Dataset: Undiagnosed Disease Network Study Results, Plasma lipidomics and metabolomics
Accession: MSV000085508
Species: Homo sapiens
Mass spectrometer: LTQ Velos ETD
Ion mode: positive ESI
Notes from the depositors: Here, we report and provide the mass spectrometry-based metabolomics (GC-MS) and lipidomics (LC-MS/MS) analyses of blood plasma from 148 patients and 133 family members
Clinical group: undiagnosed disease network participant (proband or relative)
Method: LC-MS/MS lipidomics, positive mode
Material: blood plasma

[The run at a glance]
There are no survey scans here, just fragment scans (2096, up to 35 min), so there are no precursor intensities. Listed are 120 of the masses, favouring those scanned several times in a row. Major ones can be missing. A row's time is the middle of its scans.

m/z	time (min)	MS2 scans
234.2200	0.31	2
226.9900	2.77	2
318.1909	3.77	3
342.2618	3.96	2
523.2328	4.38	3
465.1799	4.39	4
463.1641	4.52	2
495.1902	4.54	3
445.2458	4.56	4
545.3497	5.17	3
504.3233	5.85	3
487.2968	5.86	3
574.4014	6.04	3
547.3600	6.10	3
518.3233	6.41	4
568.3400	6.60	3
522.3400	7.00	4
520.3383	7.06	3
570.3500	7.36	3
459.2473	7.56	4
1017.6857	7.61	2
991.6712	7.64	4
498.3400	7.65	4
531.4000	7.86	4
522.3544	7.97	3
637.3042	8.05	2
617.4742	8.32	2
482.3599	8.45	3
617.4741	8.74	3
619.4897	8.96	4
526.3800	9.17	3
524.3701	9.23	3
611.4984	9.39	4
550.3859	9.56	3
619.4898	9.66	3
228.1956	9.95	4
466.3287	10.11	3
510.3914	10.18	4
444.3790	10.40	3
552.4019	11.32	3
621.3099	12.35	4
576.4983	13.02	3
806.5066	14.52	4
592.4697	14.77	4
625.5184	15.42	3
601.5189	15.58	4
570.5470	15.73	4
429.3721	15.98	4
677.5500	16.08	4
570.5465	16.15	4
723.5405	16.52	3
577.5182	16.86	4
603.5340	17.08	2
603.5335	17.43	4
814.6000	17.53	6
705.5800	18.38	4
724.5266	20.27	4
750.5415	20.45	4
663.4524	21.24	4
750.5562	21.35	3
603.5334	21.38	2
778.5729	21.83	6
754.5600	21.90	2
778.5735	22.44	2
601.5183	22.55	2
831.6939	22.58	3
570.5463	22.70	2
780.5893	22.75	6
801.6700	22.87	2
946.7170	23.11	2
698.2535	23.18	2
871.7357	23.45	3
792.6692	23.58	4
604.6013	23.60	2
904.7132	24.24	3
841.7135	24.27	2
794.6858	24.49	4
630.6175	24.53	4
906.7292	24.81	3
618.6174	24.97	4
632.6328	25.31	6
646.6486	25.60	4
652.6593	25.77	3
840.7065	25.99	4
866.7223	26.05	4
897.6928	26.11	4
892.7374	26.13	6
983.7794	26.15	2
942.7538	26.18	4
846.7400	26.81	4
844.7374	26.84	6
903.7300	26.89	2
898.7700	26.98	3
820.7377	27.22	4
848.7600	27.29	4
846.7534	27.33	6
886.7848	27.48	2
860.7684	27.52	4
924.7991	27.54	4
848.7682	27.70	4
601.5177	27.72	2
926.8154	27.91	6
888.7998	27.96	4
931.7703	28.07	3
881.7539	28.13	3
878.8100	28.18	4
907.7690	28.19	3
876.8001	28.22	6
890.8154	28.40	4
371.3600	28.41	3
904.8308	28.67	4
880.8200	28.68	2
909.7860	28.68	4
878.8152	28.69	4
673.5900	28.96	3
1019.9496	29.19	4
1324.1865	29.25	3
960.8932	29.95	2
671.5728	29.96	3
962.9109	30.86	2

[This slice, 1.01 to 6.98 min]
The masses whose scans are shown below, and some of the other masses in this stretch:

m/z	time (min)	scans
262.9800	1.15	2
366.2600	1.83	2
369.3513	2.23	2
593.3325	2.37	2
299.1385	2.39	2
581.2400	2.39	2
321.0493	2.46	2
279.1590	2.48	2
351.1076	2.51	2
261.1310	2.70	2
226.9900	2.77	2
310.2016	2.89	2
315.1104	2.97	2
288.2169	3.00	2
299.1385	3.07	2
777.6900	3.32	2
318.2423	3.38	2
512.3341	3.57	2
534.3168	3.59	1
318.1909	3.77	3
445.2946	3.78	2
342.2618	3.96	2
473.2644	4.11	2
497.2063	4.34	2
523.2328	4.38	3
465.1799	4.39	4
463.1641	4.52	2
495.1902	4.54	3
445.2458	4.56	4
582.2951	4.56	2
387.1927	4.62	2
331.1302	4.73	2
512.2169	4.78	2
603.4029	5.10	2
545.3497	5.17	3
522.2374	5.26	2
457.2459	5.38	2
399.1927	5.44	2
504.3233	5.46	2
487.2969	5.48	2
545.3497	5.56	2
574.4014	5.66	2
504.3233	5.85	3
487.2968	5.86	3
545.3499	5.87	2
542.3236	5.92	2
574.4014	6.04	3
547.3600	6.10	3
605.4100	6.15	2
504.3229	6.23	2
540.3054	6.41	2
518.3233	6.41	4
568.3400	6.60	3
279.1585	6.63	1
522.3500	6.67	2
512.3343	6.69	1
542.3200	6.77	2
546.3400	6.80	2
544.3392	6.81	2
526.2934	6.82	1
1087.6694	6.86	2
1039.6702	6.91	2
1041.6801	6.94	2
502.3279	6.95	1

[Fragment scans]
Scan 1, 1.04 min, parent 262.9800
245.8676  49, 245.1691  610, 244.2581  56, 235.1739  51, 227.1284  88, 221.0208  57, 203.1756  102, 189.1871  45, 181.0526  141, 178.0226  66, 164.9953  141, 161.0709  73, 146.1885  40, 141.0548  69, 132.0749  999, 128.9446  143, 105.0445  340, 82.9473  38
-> Unknown.

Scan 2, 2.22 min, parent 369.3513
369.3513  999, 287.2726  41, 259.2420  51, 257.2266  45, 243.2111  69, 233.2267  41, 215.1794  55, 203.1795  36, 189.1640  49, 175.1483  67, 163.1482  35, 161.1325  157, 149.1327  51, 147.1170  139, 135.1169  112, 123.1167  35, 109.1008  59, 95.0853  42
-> Ion formula C27H45+; adduct and structure open.

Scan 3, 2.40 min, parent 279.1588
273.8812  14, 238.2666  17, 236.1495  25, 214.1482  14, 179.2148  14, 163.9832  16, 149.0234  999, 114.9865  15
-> Likely formula C16H22O4 ([M+H]+, ion C16H23O4+).
Structure candidates for C16H22O4 [M+H]+, most likely first:
Diisobutyl phthalate, CC(C)COC(=O)c1ccccc1C(=O)OCC(C)C 29%
Dibutyl phthalate, CCCCOC(=O)c1ccccc1C(=O)OCCCC 8%
Octyl hydrogen phthalate, CCCCCCCCOC(=O)c1ccccc1C(=O)O 5%
MEHP, CCCCC(CC)COC(=O)c1ccccc1C(=O)O 5%
other 53%

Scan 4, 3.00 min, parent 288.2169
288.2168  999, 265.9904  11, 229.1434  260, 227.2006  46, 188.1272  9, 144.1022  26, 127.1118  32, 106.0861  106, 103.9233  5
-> Ion formula C15H30NO4+; adduct and structure open.

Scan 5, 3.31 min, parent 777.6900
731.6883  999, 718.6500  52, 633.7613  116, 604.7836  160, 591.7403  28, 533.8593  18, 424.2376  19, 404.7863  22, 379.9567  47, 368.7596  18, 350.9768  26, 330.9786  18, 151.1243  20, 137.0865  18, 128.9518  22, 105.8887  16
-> Ion formula C47H94NaO6+; adduct and structure open.

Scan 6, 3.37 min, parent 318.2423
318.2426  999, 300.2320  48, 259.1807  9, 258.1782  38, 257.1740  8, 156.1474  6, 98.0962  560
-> Likely formula C20H31NO2 ([M+H]+, ion C20H32NO2+).
Structure candidates for C20H31NO2 [M+H]+, most likely first:
C=C1CCCC2(C)CC3OC(=O)C(CN4CCCCC4)C3CC12 15%
OC1CCCC(C(O)(CCN2CCCCC2)c2ccccc2)C1 7%
CC1=CCCC2C(C=C(C)CC1)OC(=O)C2CN1CCCCC1 7%
Oc1ccccc1C(O)(CCN1CCCCC1)C1CCCCC1 (in silico) 6%
other 65%

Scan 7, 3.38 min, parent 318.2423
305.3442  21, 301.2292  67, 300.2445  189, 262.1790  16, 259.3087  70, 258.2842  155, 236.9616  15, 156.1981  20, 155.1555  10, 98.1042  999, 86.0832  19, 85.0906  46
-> Best ion formula, uncertain: C20H32NO2+. Much of the strong signal is not assigned to this ion.

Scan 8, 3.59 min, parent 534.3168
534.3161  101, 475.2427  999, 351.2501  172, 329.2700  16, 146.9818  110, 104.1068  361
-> Neutral losses: C3H9N to 475.2427. A weak lead: LPC 16:0;O, C24H50NO8P, [M+Na]+. This ion alone may not settle the call.

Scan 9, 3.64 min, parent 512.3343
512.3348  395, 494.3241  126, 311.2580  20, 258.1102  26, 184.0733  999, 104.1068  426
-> Comes out with scan 8, and together they fit one molecule, C24H50NO8P, as [M+Na]+ there and [M+H]+ here. Neutral losses: H2O to 494.3241. A weak lead: LPC 16:0;O, C24H50NO8P, [M+H]+.

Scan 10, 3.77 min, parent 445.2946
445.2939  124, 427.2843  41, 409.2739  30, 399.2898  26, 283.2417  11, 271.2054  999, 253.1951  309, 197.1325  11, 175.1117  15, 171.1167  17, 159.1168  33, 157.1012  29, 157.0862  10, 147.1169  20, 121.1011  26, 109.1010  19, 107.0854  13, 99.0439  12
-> Likely formula C27H40O5 ([M+H]+, ion C27H41O5+). Likely class: Steroids and steroid derivatives.

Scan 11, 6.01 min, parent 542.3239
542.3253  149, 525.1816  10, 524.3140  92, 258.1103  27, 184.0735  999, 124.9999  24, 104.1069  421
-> Fragments are those of a lysophosphatidylcholine. Mass fits LPC 20:5, C28H48NO7P, as [M+H]+.

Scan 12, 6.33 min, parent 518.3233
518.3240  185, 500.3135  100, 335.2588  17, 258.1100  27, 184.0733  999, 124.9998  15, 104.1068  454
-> Fragments are those of a lysophosphatidylcholine. Mass fits LPC 18:3, C26H48NO7P, as [M+H]+. The chain is known only by its carbons and double bonds.

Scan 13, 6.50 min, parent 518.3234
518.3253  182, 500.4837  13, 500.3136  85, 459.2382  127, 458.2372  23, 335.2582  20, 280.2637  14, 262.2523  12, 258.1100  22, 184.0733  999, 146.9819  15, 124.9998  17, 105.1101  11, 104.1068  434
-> [M+H]+ of LPC 18:3, C26H48NO7P (rule-based lipid annotation).

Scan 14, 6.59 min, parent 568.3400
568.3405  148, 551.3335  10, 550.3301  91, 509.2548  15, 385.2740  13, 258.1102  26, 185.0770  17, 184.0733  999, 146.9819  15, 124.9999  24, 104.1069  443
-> LPC 22:6, C30H50NO7P, [M+H]+; lysophosphatidylcholine by its class-specific fragments. The chain is known only by its carbons and double bonds.

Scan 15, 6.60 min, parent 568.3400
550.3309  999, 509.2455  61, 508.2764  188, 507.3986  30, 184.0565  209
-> Neutral losses: H2O to 550.3309. Best ion formula, uncertain: C30H51NO7P+. This scan alone may not settle the call.

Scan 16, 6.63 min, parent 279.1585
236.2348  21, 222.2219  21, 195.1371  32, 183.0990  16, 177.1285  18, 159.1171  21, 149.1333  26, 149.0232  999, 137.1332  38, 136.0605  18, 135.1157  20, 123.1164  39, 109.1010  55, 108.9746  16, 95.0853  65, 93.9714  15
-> [M+H]+ of C16H22O4; a weak lead is Dibutyl phthalate, CCCCOC(=O)c1ccccc1C(=O)OCCCC or something close to it.

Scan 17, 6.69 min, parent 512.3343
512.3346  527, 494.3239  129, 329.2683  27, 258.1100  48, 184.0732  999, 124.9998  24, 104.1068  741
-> Neutral losses: H2O to 494.3239. A weak lead: LPC 16:0;O, C24H50NO8P, [M+H]+.

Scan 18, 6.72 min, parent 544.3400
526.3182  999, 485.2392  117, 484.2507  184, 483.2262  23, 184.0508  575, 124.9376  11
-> Best ion formula, uncertain: C28H51NO7P+. This scan alone may not settle the call. Much of the strong signal is not assigned to this ion.

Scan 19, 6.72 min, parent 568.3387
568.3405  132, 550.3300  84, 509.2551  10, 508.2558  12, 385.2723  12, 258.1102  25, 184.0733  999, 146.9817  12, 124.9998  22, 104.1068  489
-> LPC 22:6, C30H50NO7P, [M+H]+; lysophosphatidylcholine by its class-specific fragments.

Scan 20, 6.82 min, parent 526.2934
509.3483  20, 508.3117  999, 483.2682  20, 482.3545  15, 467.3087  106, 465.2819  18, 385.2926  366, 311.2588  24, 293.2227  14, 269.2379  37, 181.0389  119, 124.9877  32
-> Best ion formula, uncertain: C30H36N7O2+. This scan alone may not settle the call.

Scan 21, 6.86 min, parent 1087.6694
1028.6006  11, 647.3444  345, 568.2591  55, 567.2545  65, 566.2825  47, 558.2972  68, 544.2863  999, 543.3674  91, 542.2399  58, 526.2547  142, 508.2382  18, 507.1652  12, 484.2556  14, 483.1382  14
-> Ion formula C56H101N2O14P2+; adduct and structure open. This scan alone may not settle the call. Much of the strong signal is not assigned to this ion.

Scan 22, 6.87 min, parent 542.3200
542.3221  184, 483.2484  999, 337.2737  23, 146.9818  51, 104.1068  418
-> Likely formula C26H50NO7P ([M+Na]+, ion C26H50NNaO7P+).

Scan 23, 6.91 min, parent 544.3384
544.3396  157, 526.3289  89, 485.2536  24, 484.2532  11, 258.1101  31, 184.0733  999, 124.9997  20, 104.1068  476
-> Fragments are those of a lysophosphatidylcholine. Mass fits LPC 20:4, C28H50NO7P, as [M+H]+. Double-bond position and branching are not determined.

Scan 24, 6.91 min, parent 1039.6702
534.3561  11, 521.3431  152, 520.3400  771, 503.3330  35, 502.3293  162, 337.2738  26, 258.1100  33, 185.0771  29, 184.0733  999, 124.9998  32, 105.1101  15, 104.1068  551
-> Best ion formula, uncertain: C52H101N2O14P2+. Likely class: Glycerophospholipids.

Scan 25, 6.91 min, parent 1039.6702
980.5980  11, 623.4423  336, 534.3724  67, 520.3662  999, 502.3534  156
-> Best ion formula, uncertain: C52H101N2O14P2+. This scan alone may not settle the call. Much of the strong signal is not assigned to this ion.

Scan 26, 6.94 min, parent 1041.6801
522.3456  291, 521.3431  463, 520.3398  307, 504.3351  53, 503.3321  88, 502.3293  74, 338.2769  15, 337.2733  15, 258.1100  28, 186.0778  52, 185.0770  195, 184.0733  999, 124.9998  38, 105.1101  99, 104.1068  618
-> Best ion formula, uncertain: C52H101N2O14P2+. What was isolated is the M+2 isotope of that ion.

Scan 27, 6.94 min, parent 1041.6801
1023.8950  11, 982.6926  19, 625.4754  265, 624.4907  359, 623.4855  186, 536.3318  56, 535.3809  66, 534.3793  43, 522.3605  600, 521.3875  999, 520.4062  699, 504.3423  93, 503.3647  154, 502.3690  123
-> Best ion formula, uncertain: C52H101N2O14P2+. What was isolated is the M+2 isotope of that ion.

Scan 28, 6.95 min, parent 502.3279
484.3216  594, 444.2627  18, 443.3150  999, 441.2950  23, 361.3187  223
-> Likely the lipid LPC O-18:4 (C26H48NO6P, [M+H]+). This scan alone may not settle the call.

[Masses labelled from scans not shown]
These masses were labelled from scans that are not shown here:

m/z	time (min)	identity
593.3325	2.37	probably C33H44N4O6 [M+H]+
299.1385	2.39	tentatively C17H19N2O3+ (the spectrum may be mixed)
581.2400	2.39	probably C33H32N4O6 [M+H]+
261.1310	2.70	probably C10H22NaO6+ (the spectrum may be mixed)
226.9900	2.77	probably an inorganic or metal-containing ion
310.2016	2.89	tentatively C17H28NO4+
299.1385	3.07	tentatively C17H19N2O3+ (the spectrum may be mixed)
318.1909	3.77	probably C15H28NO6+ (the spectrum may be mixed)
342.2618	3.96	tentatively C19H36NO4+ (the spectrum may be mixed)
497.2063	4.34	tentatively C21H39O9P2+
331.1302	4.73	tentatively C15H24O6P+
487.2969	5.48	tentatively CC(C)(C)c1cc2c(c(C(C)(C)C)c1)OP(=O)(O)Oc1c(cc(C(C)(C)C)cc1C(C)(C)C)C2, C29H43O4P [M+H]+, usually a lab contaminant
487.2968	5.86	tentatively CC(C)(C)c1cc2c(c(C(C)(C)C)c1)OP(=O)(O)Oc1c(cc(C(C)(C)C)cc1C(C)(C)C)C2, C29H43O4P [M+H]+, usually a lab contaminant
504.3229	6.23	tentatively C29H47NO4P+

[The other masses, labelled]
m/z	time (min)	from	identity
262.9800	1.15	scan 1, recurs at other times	unknown (perhaps background, or a peak's tail)
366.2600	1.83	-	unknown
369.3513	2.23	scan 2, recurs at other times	C27H45+ (perhaps background, or a peak's tail)
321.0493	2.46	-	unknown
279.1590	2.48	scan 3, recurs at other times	probably C16H22O4 [M+H]+ (perhaps background, or a peak's tail)
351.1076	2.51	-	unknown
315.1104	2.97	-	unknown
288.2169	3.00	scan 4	C15H30NO4+
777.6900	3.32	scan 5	C47H94NaO6+
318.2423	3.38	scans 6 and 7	probably C20H31NO2 [M+H]+
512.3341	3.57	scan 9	tentatively LPC 16:0;O, C24H50NO8P [M+H]+
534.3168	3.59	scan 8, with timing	probably [M+Na]+ of the molecule that gives 512.3341 (tentatively LPC 16:0;O)
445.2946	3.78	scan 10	probably C27H40O5 [M+H]+
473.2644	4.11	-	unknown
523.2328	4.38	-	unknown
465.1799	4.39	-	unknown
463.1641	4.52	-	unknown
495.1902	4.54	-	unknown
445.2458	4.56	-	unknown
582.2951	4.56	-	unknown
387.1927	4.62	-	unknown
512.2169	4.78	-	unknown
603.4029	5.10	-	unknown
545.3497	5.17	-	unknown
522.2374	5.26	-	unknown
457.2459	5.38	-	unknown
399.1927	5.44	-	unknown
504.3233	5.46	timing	probably [M+NH4]+ of the molecule that gives 487.2969 (C29H43O4P), usually a lab contaminant
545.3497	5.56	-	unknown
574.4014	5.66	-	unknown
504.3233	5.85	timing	probably [M+NH4]+ of the molecule that gives 487.2968 (C29H43O4P), usually a lab contaminant
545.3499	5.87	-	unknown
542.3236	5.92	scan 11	LPC 20:5, C28H48NO7P [M+H]+
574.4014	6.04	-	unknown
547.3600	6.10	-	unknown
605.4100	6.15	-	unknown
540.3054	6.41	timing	probably [M+Na]+ of the molecule that gives 518.3233 (LPC 18:3)
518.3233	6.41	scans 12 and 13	LPC 18:3, C26H48NO7P [M+H]+
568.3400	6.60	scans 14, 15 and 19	LPC 22:6, C30H50NO7P [M+H]+
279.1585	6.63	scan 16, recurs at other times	tentatively Dibutyl phthalate or an isomer, C16H22O4 [M+H]+, usually a lab contaminant (perhaps background, or a peak's tail)
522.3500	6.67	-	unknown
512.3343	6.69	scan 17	tentatively LPC 16:0;O, C24H50NO8P [M+H]+
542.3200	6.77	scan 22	probably C26H50NO7P [M+Na]+
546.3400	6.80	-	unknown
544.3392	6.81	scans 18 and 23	LPC 20:4, C28H50NO7P [M+H]+
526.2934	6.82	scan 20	tentatively C30H36N7O2+
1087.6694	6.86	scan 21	probably C56H101N2O14P2+ (the spectrum may be mixed)
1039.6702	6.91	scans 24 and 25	tentatively C52H101N2O14P2+
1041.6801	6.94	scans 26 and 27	perhaps an isotope peak of C52H101N2O14P2+
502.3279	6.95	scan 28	likely LPC O-18:4, C26H48NO6P [M+H]+

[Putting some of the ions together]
- At 3.57 min, 2 masses probably come from one molecule, tentatively LPC 16:0;O (C24H50NO8P): 512.3341 [M+H]+ and 534.3168 [M+Na]+.
- At 5.48 min, 2 masses probably come from one molecule, tentatively CC(C)(C)c1cc2c(c(C(C)(C)C)c1)OP(=O)(O)Oc1c(cc(C(C)(C)C)cc1C(C)(C)C)C2 (C29H43O4P), usually a lab contaminant: 487.2969 [M+H]+ and 504.3233 [M+NH4]+.
- At 5.86 min, 2 masses probably come from one molecule, tentatively CC(C)(C)c1cc2c(c(C(C)(C)C)c1)OP(=O)(O)Oc1c(cc(C(C)(C)C)cc1C(C)(C)C)C2 (C29H43O4P), usually a lab contaminant: 487.2968 [M+H]+ and 504.3233 [M+NH4]+.
- At 6.41 min, 2 masses probably come from one molecule, LPC 18:3 (C26H48NO7P): 518.3233 [M+H]+ and 540.3054 [M+Na]+.